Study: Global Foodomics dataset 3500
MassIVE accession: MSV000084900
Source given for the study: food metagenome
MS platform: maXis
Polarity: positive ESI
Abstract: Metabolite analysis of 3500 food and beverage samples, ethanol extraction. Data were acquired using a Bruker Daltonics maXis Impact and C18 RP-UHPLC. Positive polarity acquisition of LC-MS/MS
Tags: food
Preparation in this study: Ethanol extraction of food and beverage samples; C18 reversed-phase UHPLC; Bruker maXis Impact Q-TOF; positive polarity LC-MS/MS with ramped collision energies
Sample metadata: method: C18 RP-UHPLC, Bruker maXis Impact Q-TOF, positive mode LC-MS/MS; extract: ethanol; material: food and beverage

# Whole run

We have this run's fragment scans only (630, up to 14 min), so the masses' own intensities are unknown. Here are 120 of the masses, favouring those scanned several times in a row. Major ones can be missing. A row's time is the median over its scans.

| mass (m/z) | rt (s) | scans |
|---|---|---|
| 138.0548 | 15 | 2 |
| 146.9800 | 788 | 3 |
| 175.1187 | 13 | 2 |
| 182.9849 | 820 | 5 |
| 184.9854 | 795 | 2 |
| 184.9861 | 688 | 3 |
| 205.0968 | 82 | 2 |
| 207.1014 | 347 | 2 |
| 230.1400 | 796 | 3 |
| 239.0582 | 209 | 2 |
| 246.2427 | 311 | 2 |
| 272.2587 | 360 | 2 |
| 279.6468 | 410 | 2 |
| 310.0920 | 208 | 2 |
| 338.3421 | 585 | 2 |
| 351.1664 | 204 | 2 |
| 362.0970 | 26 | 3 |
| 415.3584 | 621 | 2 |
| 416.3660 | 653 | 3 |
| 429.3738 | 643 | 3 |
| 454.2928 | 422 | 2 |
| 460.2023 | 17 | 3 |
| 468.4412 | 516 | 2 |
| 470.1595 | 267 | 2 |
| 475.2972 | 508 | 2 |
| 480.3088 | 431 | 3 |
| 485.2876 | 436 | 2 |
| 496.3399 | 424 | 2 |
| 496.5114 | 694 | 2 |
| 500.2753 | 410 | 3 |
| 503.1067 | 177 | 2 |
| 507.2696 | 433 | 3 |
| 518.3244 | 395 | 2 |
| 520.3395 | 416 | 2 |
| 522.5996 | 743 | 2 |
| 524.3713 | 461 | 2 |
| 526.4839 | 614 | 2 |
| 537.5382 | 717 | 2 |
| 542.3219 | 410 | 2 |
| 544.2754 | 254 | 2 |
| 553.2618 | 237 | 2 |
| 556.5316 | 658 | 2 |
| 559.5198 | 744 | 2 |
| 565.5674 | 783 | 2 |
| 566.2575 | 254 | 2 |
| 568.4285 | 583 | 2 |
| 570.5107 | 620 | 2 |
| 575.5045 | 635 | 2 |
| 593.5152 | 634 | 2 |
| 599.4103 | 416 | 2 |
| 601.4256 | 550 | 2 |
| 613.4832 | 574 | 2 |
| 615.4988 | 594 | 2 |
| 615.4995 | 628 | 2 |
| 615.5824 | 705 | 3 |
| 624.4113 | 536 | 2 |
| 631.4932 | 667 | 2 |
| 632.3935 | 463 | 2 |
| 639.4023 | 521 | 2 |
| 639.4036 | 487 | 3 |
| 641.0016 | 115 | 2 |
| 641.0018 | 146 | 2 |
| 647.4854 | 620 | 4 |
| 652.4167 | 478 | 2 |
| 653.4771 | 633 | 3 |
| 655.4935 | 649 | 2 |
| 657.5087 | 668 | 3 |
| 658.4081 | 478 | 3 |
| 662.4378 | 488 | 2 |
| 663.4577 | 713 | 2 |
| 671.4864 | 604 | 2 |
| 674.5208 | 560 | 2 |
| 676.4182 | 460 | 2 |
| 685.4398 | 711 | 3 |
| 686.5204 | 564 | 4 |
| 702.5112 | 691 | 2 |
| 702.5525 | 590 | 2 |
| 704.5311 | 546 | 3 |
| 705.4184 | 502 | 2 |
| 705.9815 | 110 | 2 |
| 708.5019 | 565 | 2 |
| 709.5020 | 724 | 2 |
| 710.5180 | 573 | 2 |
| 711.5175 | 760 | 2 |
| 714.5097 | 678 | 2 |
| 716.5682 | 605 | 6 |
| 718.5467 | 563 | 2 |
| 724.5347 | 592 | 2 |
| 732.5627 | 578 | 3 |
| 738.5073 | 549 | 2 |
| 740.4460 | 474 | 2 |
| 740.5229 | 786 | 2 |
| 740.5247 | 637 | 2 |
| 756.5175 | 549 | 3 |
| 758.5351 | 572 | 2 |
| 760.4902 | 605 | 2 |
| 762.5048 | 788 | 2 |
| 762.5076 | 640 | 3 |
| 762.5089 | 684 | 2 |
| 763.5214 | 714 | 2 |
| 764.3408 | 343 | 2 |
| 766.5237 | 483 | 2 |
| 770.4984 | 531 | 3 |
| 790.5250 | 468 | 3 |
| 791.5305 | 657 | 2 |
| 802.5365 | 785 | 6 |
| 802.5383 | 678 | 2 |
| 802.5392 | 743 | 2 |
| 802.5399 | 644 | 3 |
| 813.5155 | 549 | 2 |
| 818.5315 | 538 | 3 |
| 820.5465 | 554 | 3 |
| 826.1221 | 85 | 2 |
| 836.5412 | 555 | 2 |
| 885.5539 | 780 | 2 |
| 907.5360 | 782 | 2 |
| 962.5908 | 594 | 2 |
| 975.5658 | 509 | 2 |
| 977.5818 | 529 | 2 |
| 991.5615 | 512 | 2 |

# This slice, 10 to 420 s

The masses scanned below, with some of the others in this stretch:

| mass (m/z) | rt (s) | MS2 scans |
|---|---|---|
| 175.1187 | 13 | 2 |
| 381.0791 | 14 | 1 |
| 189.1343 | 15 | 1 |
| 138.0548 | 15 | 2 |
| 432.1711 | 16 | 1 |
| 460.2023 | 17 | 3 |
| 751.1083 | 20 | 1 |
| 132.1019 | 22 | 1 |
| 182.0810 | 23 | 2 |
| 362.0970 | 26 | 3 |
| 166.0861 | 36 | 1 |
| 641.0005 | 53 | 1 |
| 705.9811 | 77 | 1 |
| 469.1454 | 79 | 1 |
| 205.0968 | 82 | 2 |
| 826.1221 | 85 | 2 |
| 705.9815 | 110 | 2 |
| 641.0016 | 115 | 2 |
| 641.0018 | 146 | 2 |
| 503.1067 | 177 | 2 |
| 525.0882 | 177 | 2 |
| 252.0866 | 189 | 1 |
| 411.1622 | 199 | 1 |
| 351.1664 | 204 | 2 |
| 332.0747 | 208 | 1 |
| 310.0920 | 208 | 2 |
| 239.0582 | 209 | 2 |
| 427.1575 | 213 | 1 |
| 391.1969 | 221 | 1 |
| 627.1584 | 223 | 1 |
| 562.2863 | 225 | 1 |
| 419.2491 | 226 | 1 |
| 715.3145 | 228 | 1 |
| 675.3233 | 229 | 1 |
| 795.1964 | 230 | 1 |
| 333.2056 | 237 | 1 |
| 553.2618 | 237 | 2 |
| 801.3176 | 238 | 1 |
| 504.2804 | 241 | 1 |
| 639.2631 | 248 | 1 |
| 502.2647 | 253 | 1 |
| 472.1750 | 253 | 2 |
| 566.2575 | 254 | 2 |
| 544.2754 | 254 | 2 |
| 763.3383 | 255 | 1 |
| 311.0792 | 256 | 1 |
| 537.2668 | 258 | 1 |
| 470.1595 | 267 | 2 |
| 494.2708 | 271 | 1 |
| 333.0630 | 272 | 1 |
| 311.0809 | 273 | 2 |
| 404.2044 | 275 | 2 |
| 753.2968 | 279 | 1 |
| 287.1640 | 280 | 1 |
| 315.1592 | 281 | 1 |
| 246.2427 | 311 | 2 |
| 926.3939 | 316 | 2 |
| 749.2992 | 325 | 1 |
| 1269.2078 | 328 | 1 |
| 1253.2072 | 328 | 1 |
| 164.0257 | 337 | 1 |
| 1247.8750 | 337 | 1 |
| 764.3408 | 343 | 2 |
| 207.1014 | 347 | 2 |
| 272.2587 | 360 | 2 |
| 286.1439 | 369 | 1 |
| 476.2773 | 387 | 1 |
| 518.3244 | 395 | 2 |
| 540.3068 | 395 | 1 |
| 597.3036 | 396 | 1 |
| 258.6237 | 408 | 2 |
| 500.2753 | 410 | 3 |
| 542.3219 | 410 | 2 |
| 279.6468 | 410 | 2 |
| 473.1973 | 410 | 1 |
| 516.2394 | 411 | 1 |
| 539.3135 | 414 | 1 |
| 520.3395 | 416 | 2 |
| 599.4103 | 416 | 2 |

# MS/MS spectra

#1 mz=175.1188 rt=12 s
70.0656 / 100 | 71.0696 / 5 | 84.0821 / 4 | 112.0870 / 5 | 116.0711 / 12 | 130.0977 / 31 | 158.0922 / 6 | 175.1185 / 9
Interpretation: Likely Arginine, NC(N)=NCCCC(N)C(=O)O (C6H14N4O2, [M+H]+).
Annotated peaks:
- 70.0656 C4H8N+
- 112.0870 C5H10N3+
- 116.0711 C5H10NO2+ (piece *CCCC(N)C(=O)O)
- 130.0977 C5H12N3O+
- 158.0922 C6H12N3O2+
- 175.1185 precursor
Chance of each structure for C6H14N4O2 [M+H]+:
- Arginine, NC(N)=NCCCC(N)C(=O)O 85%
- something else 15%

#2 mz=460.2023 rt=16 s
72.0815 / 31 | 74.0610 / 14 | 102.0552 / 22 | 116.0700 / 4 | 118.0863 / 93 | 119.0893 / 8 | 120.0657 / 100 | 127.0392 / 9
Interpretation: Fragments with one fitting formula: 127.0392 C6H7O3+, 120.0657 C4H10NO3+, 118.0863 C5H12NO2+, 102.0552 C4H8NO2+, 74.0610 C3H8NO+, 72.0815 C4H10N+. Candidate ion formulas, none certain: C17H34NO13+, score 0.78. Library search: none.

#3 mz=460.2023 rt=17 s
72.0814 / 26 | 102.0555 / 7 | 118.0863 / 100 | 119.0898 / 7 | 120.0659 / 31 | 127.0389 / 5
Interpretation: Fragments with one fitting formula: 120.0659 C4H10NO3+, 118.0863 C5H12NO2+, 102.0555 C4H8NO2+, 72.0814 C4H10N+. Candidate ion formulas, none certain: C17H34NO13+, score 0.83. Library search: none.

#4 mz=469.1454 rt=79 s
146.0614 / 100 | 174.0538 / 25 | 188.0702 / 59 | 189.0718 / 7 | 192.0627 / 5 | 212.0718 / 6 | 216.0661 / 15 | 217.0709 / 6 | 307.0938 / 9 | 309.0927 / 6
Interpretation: Ion C20H25N2O11+, likely [M+H]+ of C20H24N2O11; structure open.

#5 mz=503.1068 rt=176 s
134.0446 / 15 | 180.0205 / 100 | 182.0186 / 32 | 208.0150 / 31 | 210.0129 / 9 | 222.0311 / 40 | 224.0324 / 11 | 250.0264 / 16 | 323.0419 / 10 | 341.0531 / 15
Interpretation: Best ion formula, uncertain: C20H24ClN2O11+.
Annotated peaks:
- 134.0446 C4H8NO4+
- 180.0205 C9H7ClNO+
- 222.0311 C11H9ClNO2+
- 224.0324 C7H11ClNO5+
- 250.0264 C12H9ClNO3+
- 323.0419 C14H11O9+
- 341.0531 C14H14ClN2O6+

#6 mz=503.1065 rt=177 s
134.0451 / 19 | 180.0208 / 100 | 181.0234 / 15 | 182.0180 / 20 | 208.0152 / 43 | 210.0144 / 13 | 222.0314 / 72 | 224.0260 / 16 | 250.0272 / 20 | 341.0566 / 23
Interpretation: Best ion formula, uncertain: C20H24ClN2O11+.
Annotated peaks:
- 134.0451 C4H8NO4+
- 180.0208 C9H7ClNO+
- 222.0314 C11H9ClNO2+
- 224.0260 C14H7ClN+
- 250.0272 C12H9ClNO3+
- 341.0566 C19H14ClO4+

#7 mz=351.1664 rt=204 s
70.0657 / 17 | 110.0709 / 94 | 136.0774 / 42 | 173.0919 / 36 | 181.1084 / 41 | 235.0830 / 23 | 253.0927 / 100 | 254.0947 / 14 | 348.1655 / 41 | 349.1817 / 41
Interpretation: Best ion formula, uncertain: C16H23N4O5+.
Annotated peaks:
- 70.0657 C4H8N+
- 110.0709 C5H8N3+
- 173.0919 C7H13N2O3+
- 181.1084 C8H13N4O+
- 235.0830 C10H11N4O3+
- 253.0927 C10H13N4O4+

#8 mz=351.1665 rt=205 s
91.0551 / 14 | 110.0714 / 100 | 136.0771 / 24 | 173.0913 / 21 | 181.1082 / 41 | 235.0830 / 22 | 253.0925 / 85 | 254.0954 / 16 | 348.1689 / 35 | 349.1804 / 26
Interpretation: Best ion formula, uncertain: C16H23N4O5+.
Annotated peaks:
- 91.0551 C7H7+
- 110.0714 C5H8N3+
- 235.0830 C10H11N4O3+
- 253.0925 C10H13N4O4+

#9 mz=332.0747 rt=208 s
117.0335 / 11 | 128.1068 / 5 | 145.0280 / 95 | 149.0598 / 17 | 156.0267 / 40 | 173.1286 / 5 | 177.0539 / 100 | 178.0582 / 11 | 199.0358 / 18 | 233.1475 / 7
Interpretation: The ion is C14H15NNaO7+. This ion alone may not settle the call.
Annotated peaks:
- 117.0335 C8H5O+
- 145.0280 C9H5O2+
- 149.0598 C9H9O2+
- 156.0267 C4H7NNaO4+

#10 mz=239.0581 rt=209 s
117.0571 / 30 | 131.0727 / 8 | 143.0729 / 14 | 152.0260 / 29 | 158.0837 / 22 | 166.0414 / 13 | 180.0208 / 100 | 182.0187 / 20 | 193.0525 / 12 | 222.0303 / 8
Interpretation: Ion C11H12ClN2O2+, likely [M+H]+ of C11H11ClN2O2; structure open.
Annotated peaks:
- 117.0571 C8H7N+•
- 143.0729 C10H9N+•
- 152.0260 C8H7ClN+
- 158.0837 C10H10N2+•
- 166.0414 C9H9ClN+
- 180.0208 C9H7ClNO+
- 193.0525 C10H10ClN2+
Chance of each structure for C11H11ClN2O2 [M+H]+:
- NC(Cc1c[nH]c2cc(Cl)ccc12)C(=O)O 21%
- NC(Cc1c[nH]c2c(Cl)cccc12)C(=O)O 17%
- 2-amino-3-(4-chloro-1H-indol-3-yl)propanoic acid, NC(Cc1c[nH]c2cccc(Cl)c12)C(=O)O 10%
- 5-chloro-dl-tryptophan, NC(Cc1c[nH]c2ccc(Cl)cc12)C(=O)O 5%
- something else 47%

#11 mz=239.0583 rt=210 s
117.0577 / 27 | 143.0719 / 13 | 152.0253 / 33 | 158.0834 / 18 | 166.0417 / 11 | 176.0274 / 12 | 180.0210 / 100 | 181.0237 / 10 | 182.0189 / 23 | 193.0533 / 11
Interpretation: Ion C11H12ClN2O2+, likely [M+H]+ of C11H11ClN2O2; structure open. A better scan would help confirm this.
Annotated peaks:
- 117.0577 C8H7N+•
- 158.0834 C10H10N2+•
- 166.0417 C9H9ClN+
- 176.0274 C10H7ClN+
- 180.0210 C9H7ClNO+
- 193.0533 C10H10ClN2+
Chance of each structure for C11H11ClN2O2 [M+H]+:
- NC(Cc1c[nH]c2cc(Cl)ccc12)C(=O)O 19%
- NC(Cc1c[nH]c2c(Cl)cccc12)C(=O)O 15%
- 2-amino-3-(4-chloro-1H-indol-3-yl)propanoic acid, NC(Cc1c[nH]c2cccc(Cl)c12)C(=O)O 9%
- 5-chloro-dl-tryptophan, NC(Cc1c[nH]c2ccc(Cl)cc12)C(=O)O 4%
- something else 53%

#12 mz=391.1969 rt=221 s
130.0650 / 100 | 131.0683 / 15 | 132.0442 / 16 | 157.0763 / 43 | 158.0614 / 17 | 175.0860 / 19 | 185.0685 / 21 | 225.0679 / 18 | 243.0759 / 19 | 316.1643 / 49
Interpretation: Best ion formula, uncertain: C19H27N4O5+.
Annotated peaks:
- 130.0650 C9H8N+
- 132.0442 C8H6NO+
- 157.0763 C10H9N2+
- 185.0685 C8H11NO4+•
- 243.0759 C13H11N2O3+

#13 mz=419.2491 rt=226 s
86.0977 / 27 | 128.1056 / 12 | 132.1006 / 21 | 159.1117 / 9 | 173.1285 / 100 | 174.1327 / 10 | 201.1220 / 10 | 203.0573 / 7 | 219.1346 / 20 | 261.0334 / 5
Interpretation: Ion C18H35N4O7+, likely [M+H]+ of C18H34N4O7; structure open. Likely class: Polypeptides.
Annotated peaks:
- 173.1285 C8H17N2O2+
- 203.0573 C9H7N4O2+
- 219.1346 C9H19N2O4+
Chance of each structure for C18H34N4O7 [M+H]+:
- CC(C)CC(NC(=O)C(CO)NC(=O)C(CC(C)C)NC(=O)C(N)CO)C(=O)O (in silico) 4%
- CCC(C)C(NC(=O)C(N)CO)C(=O)NC(CO)C(=O)NC(CC(C)C)C(=O)O (in silico) 3%
- CCC(C)C(NC(=O)C(CO)NC(=O)C(NC(=O)C(N)CO)C(C)CC)C(=O)O (in silico) 3%
- something else 90%

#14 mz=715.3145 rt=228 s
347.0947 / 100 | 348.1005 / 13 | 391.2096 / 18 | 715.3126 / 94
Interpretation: Ion C32H52NaO16+, likely [M+Na]+ of C32H52O16; structure open. Likely class: Prenol lipids.
Annotated peaks:
- 347.0947 C12H20NaO10+
- 391.2096 C20H32NaO6+
- 715.3126 precursor

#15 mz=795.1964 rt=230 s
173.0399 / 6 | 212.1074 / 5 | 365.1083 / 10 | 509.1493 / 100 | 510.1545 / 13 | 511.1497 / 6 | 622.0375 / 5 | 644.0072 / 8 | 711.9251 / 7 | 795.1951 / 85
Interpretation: Ion C33H40NaO21+, likely [M+Na]+ of C33H40O21; structure open. Likely class: Flavonoids.
Annotated peaks:
- 365.1083 C14H21O11+
- 511.1497 C16H31O18+
- 795.1951 precursor
Chance of each structure for C33H40O21 [M+Na]+:
- O=c1c(OC2OC(COC3OC(CO)C(O)C(O)C3O)C(O)C(O)C2OC2OC(CO)C(O)C(O)C2O)c(-c2ccc(O)cc2)oc2cc(O)cc(O)c12 9%
- O=c1c(OC2OC(COC3OC(CO)C(OC4OC(CO)C(O)C(O)C4O)C(O)C3O)C(O)C(O)C2O)c(-c2ccc(O)cc2)oc2cc(O)cc(O)c12 6%
- something else 85%

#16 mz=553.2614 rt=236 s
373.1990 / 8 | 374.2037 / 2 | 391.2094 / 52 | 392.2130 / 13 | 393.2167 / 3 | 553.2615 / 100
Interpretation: Ion C26H42NaO11+, likely [M+Na]+ of C26H42O11; structure open.
Annotated peaks:
- 373.1990 C20H30NaO5+
- 391.2094 C20H32NaO6+
- 553.2615 precursor

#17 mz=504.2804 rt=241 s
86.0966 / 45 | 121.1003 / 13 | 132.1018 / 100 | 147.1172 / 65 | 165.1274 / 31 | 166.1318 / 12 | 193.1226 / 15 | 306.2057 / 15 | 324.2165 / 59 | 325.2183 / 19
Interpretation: Ion C24H42NO10+, likely [M+H]+ of C24H41NO10; structure open.
Annotated peaks:
- 86.0966 C5H12N+
- 132.1018 C6H14NO2+
- 147.1172 C11H15+
- 165.1274 C11H17O+
- 193.1226 C12H17O2+
- 306.2057 C18H28NO3+
- 324.2165 C18H30NO4+

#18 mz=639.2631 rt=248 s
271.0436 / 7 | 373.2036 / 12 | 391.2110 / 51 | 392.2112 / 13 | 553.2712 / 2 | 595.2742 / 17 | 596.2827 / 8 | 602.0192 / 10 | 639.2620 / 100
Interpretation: Ion C29H44NaO14+, likely [M+Na]+ of C29H44O14; structure open.
Annotated peaks:
- 271.0436 C9H12NaO8+
- 373.2036 C22H29O5+
- 595.2742 C28H44NaO12+
- 639.2620 precursor

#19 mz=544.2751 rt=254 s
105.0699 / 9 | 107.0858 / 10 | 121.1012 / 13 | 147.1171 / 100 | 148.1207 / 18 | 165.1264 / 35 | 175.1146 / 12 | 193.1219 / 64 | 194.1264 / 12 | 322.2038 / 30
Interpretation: Best ion formula, uncertain: C26H42NO11+.
Annotated peaks:
- 105.0699 C8H9+
- 107.0858 C8H11+
- 121.1012 C9H13+
- 147.1171 C11H15+
- 193.1219 C12H17O2+

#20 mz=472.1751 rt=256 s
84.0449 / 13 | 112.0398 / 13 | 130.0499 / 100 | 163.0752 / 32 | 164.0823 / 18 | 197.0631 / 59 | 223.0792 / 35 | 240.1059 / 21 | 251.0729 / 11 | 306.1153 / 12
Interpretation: Tentatively CC(C)(C)c1cc(O)c(SCC(NC(=O)CCC(N)C(=O)O)C(=O)NCC(=O)O)cc1O or a related isomer (C20H29N3O8S, [M+H]+). Likely class: Carboxylic acids and derivatives.
Annotated peaks:
- 84.0449 C4H6NO+
- 112.0398 C5H6NO2+
- 130.0499 C5H8NO3+
- 163.0752 C10H11O2+
- 164.0823 C8H10N3O+
- 197.0631 C10H13O2S+
- 223.0792 C12H15O2S+
- 240.1059 C12H18NO2S+
- 306.1153 C16H20NO3S+
Chance of each structure for C20H29N3O8S [M+H]+:
- CC(C)(C)c1cc(O)c(SCC(NC(=O)CCC(N)C(=O)O)C(=O)NCC(=O)O)cc1O 12%
- something else 88%

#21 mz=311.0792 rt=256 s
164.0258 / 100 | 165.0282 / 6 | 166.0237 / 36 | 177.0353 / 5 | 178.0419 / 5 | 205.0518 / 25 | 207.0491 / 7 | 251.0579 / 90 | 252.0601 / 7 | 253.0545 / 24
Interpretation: Best ion formula, uncertain: C14H16ClN2O4+.
Annotated peaks:
- 164.0258 C9H7ClN+
- 178.0419 C10H9ClN+
- 251.0579 C12H12ClN2O2+

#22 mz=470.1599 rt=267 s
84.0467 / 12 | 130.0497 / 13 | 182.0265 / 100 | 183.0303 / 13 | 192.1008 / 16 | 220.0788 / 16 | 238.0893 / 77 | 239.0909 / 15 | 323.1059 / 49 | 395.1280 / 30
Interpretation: Losses from the precursor: C2H5NO2 to 395.1280. Fragments with one fitting formula: 130.0497 C5H8NO3+. Candidate ion formulas, none certain: C20H28N3O8S+, score 0.10. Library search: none.

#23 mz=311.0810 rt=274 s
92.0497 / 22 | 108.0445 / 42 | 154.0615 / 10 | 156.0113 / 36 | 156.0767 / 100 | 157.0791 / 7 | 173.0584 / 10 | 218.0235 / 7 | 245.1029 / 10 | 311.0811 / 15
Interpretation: Likely Sulfadimethoxine, COc1cc(NS(=O)(=O)c2ccc(N)cc2)nc(OC)n1 (C12H14N4O4S, [M+H]+). Likely class: Benzene and substituted derivatives.
Annotated peaks:
- 92.0497 C6H6N+ (piece *c1ccc(N)cc1)
- 108.0445 C6H6NO+
- 154.0615 C6H8N3O2+ (piece *Nc1cc(OC)nc(OC)n1)
- 156.0113 C6H6NO2S+ (piece *S(=O)(=O)c1ccc(N)cc1)
- 156.0767 C6H10N3O2+ (piece *Nc1cc(OC)nc(OC)n1)
- 218.0235 C6H8N3O4S+ (piece *S(=O)(=O)Nc1cc(OC)nc(OC)n1)
- 245.1029 C12H13N4O2+
- 311.0811 precursor
Chance of each structure for C12H14N4O4S [M+H]+:
- Sulfadimethoxine, COc1cc(NS(=O)(=O)c2ccc(N)cc2)nc(OC)n1 79%
- sulphamoprine, COc1cc(OC)nc(NS(=O)(=O)c2ccc(N)cc2)n1 9%
- Sulfadoxine, COc1ncnc(NS(=O)(=O)c2ccc(N)cc2)c1OC 5%
- something else 7%

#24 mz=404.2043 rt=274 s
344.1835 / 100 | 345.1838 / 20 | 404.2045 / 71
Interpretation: Best ion formula, uncertain: C20H31NNaO6+.
Annotated peaks:
- 344.1835 C18H27NNaO4+
- 404.2045 precursor

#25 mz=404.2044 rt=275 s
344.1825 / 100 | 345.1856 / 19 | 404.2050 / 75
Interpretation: Best ion formula, uncertain: C20H31NNaO6+.
Annotated peaks:
- 344.1825 C18H27NNaO4+
- 404.2050 precursor

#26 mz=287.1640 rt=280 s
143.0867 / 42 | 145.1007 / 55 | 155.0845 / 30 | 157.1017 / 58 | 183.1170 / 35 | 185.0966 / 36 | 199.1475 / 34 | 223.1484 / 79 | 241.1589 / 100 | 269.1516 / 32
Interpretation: The ion is C18H23O3+.
Annotated peaks:
- 143.0867 C11H11+
- 145.1007 C11H13+
- 157.1017 C12H13+
- 183.1170 C14H15+
- 185.0966 C13H13O+
- 199.1475 C15H19+
- 223.1484 C17H19+
- 241.1589 C17H21O+

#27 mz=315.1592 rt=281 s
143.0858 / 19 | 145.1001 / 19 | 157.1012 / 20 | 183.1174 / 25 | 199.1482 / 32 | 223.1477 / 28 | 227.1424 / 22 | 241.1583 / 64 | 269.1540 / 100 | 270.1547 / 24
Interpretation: The ion is C19H23O4+.
Annotated peaks:
- 143.0858 C11H11+
- 157.1012 C12H13+
- 183.1174 C14H15+
- 199.1482 C15H19+
- 223.1477 C17H19+
- 227.1424 C16H19O+
- 241.1583 C17H21O+
- 269.1540 C18H21O2+

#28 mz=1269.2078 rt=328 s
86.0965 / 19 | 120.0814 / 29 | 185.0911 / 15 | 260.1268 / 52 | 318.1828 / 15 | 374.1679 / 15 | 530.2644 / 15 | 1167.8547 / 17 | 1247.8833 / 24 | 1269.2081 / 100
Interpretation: Fragments with one fitting formula: 120.0814 C8H10N+, 86.0965 C5H12N+. Commonly read as 120.0814 (phenylalanine immonium), 86.0965 (leucine or isoleucine immonium), though other structures fit. No confident formula. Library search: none.

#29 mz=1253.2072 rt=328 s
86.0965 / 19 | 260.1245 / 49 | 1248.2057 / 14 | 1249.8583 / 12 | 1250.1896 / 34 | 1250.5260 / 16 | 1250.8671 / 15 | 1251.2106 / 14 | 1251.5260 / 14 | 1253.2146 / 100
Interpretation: Fragments with one fitting formula: 86.0965 C5H12N+. Commonly read as 86.0965 (leucine or isoleucine immonium), though other structures fit. No confident formula. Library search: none.

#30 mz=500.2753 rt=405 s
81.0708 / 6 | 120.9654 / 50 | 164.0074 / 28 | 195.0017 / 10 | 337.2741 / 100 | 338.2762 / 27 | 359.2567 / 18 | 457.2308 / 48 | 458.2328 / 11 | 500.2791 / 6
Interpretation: The ion is C23H44NNaO7P+. A better scan would help confirm this.

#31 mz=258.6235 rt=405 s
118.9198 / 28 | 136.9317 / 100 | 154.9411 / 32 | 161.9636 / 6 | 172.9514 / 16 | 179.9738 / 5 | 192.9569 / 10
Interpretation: Reads as inorganic or metal-containing ion.

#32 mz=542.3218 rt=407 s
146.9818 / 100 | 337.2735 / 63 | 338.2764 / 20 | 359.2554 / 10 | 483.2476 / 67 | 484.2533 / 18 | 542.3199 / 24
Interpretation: Ion C26H50NNaO7P+, likely [M+Na]+ of C26H50NO7P; structure open. Likely class: Glycerophospholipids.
Annotated peaks:
- 146.9818 C2H5NaO4P+
- 359.2554 C21H36NaO3+
- 483.2476 C23H41NaO7P+
- 542.3199 precursor

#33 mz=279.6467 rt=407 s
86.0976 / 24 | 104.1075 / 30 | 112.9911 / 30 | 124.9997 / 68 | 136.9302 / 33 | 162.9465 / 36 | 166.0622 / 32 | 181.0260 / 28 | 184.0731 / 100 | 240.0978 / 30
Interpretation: Reads as inorganic or metal-containing ion. A better scan would help confirm this.

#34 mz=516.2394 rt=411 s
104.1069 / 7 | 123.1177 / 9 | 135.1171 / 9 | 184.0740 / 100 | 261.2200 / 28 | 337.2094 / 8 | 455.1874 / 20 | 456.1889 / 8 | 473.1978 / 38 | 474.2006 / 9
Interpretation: Fragments with one fitting formula: 135.1171 C10H15+, 123.1177 C9H15+, 104.1069 C5H14NO+. No confident formula. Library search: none.

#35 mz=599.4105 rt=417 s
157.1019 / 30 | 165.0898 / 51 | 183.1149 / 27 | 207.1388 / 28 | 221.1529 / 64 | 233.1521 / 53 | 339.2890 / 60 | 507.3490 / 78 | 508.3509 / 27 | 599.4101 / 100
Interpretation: The ion is C40H55O4+.

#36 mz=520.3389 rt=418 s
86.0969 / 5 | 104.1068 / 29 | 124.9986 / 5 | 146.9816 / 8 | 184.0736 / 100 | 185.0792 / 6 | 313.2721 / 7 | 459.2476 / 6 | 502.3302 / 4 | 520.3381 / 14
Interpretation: A weak lead: LPC 18:2, C26H50NO7P, [M+H]+.
Annotated peaks:
- 86.0969 C5H12N+
- 104.1068 C5H14NO+
- 184.0736 C5H15NO4P+
- 502.3302 C26H49NO6P+
- 520.3381 precursor

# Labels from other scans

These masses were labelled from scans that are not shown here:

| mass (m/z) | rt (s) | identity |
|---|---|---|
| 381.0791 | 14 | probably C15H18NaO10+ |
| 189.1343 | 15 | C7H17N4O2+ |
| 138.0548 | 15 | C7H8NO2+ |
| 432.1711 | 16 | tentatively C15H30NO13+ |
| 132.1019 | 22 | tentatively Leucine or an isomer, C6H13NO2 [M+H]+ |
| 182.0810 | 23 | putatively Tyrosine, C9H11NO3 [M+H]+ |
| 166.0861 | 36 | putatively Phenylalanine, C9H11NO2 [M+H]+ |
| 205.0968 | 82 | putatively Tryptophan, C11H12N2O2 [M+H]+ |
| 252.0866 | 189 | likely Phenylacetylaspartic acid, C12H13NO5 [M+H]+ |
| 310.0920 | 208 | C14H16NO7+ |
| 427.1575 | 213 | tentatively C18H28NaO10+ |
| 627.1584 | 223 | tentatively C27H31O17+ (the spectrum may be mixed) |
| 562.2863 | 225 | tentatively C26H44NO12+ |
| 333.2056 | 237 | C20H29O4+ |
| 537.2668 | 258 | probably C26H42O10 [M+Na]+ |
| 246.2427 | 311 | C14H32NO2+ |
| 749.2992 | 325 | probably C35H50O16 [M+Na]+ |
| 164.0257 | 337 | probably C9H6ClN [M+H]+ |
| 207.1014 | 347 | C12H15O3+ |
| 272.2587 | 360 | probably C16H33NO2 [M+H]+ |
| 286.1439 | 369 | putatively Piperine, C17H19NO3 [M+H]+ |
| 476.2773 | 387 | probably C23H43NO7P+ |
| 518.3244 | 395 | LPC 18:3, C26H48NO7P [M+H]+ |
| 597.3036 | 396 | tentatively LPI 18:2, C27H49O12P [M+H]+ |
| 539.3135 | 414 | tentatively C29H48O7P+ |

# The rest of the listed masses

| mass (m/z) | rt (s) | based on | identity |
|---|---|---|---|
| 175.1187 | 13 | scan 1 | likely Arginine, C6H14N4O2 [M+H]+ |
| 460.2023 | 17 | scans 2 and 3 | not assigned |
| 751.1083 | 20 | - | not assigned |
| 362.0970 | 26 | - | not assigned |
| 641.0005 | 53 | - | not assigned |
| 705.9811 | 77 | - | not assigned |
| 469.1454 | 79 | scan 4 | probably C20H24N2O11 [M+H]+ |
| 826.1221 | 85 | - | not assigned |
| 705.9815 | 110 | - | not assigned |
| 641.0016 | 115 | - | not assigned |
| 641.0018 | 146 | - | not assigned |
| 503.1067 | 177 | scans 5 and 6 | tentatively C20H24ClN2O11+ |
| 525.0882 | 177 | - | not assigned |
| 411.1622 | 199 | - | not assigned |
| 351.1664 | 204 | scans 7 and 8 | tentatively C16H23N4O5+ |
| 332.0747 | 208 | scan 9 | probably C14H15NNaO7+ |
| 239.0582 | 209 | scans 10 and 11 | probably C11H11ClN2O2 [M+H]+ |
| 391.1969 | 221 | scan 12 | tentatively C19H27N4O5+ |
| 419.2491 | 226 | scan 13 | probably C18H34N4O7 [M+H]+ |
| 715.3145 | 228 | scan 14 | probably C32H52O16 [M+Na]+ |
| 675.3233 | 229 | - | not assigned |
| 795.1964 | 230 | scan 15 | probably C33H40O21 [M+Na]+ |
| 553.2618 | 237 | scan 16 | probably C26H42O11 [M+Na]+ |
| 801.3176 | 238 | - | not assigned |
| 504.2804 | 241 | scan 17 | probably C24H41NO10 [M+H]+ |
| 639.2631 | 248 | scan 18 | probably C29H44O14 [M+Na]+ |
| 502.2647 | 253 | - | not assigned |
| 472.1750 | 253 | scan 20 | tentatively CC(C)(C)c1cc(O)c(SCC(NC(=O)CCC(N)C(=O)O)C(=O)NCC(=O)O)cc1O or an isomer, C20H29N3O8S [M+H]+ |
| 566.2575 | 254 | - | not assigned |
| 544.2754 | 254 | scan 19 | tentatively C26H42NO11+ |
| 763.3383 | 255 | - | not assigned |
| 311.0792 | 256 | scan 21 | tentatively C14H16ClN2O4+ |
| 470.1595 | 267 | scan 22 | not assigned |
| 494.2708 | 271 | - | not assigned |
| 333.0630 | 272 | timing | probably [M+Na]+ of the molecule that gives 311.0809 (likely Sulfadimethoxine), often an added standard |
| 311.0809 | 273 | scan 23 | likely Sulfadimethoxine, C12H14N4O4S [M+H]+, often an added standard |
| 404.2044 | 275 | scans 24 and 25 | tentatively C20H31NNaO6+ |
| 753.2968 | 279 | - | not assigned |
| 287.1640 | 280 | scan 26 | C18H23O3+ |
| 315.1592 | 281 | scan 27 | C19H23O4+ |
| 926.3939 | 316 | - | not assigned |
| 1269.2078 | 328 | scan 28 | not assigned |
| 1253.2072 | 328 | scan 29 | not assigned |
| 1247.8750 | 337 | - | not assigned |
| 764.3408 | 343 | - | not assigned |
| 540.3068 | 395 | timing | probably [M+Na]+ of the molecule that gives 518.3244 (LPC 18:3) |
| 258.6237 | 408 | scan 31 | probably an inorganic or metal-containing ion |
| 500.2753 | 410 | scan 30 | probably C23H44NNaO7P+ |
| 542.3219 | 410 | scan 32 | probably C26H50NO7P [M+Na]+ |
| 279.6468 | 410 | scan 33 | probably an inorganic or metal-containing ion |
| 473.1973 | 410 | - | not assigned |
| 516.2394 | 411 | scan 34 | not assigned |
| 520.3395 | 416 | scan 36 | tentatively LPC 18:2, C26H50NO7P [M+H]+ |
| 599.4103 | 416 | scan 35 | probably C40H55O4+ |

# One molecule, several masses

- At 273 s, 2 masses probably come from one molecule, likely Sulfadimethoxine (C12H14N4O4S), often an added standard: 311.0809 [M+H]+ and 333.0630 [M+Na]+.
- At 395 s, 2 masses probably come from one molecule, LPC 18:3 (C26H48NO7P): 518.3244 [M+H]+ and 540.3068 [M+Na]+.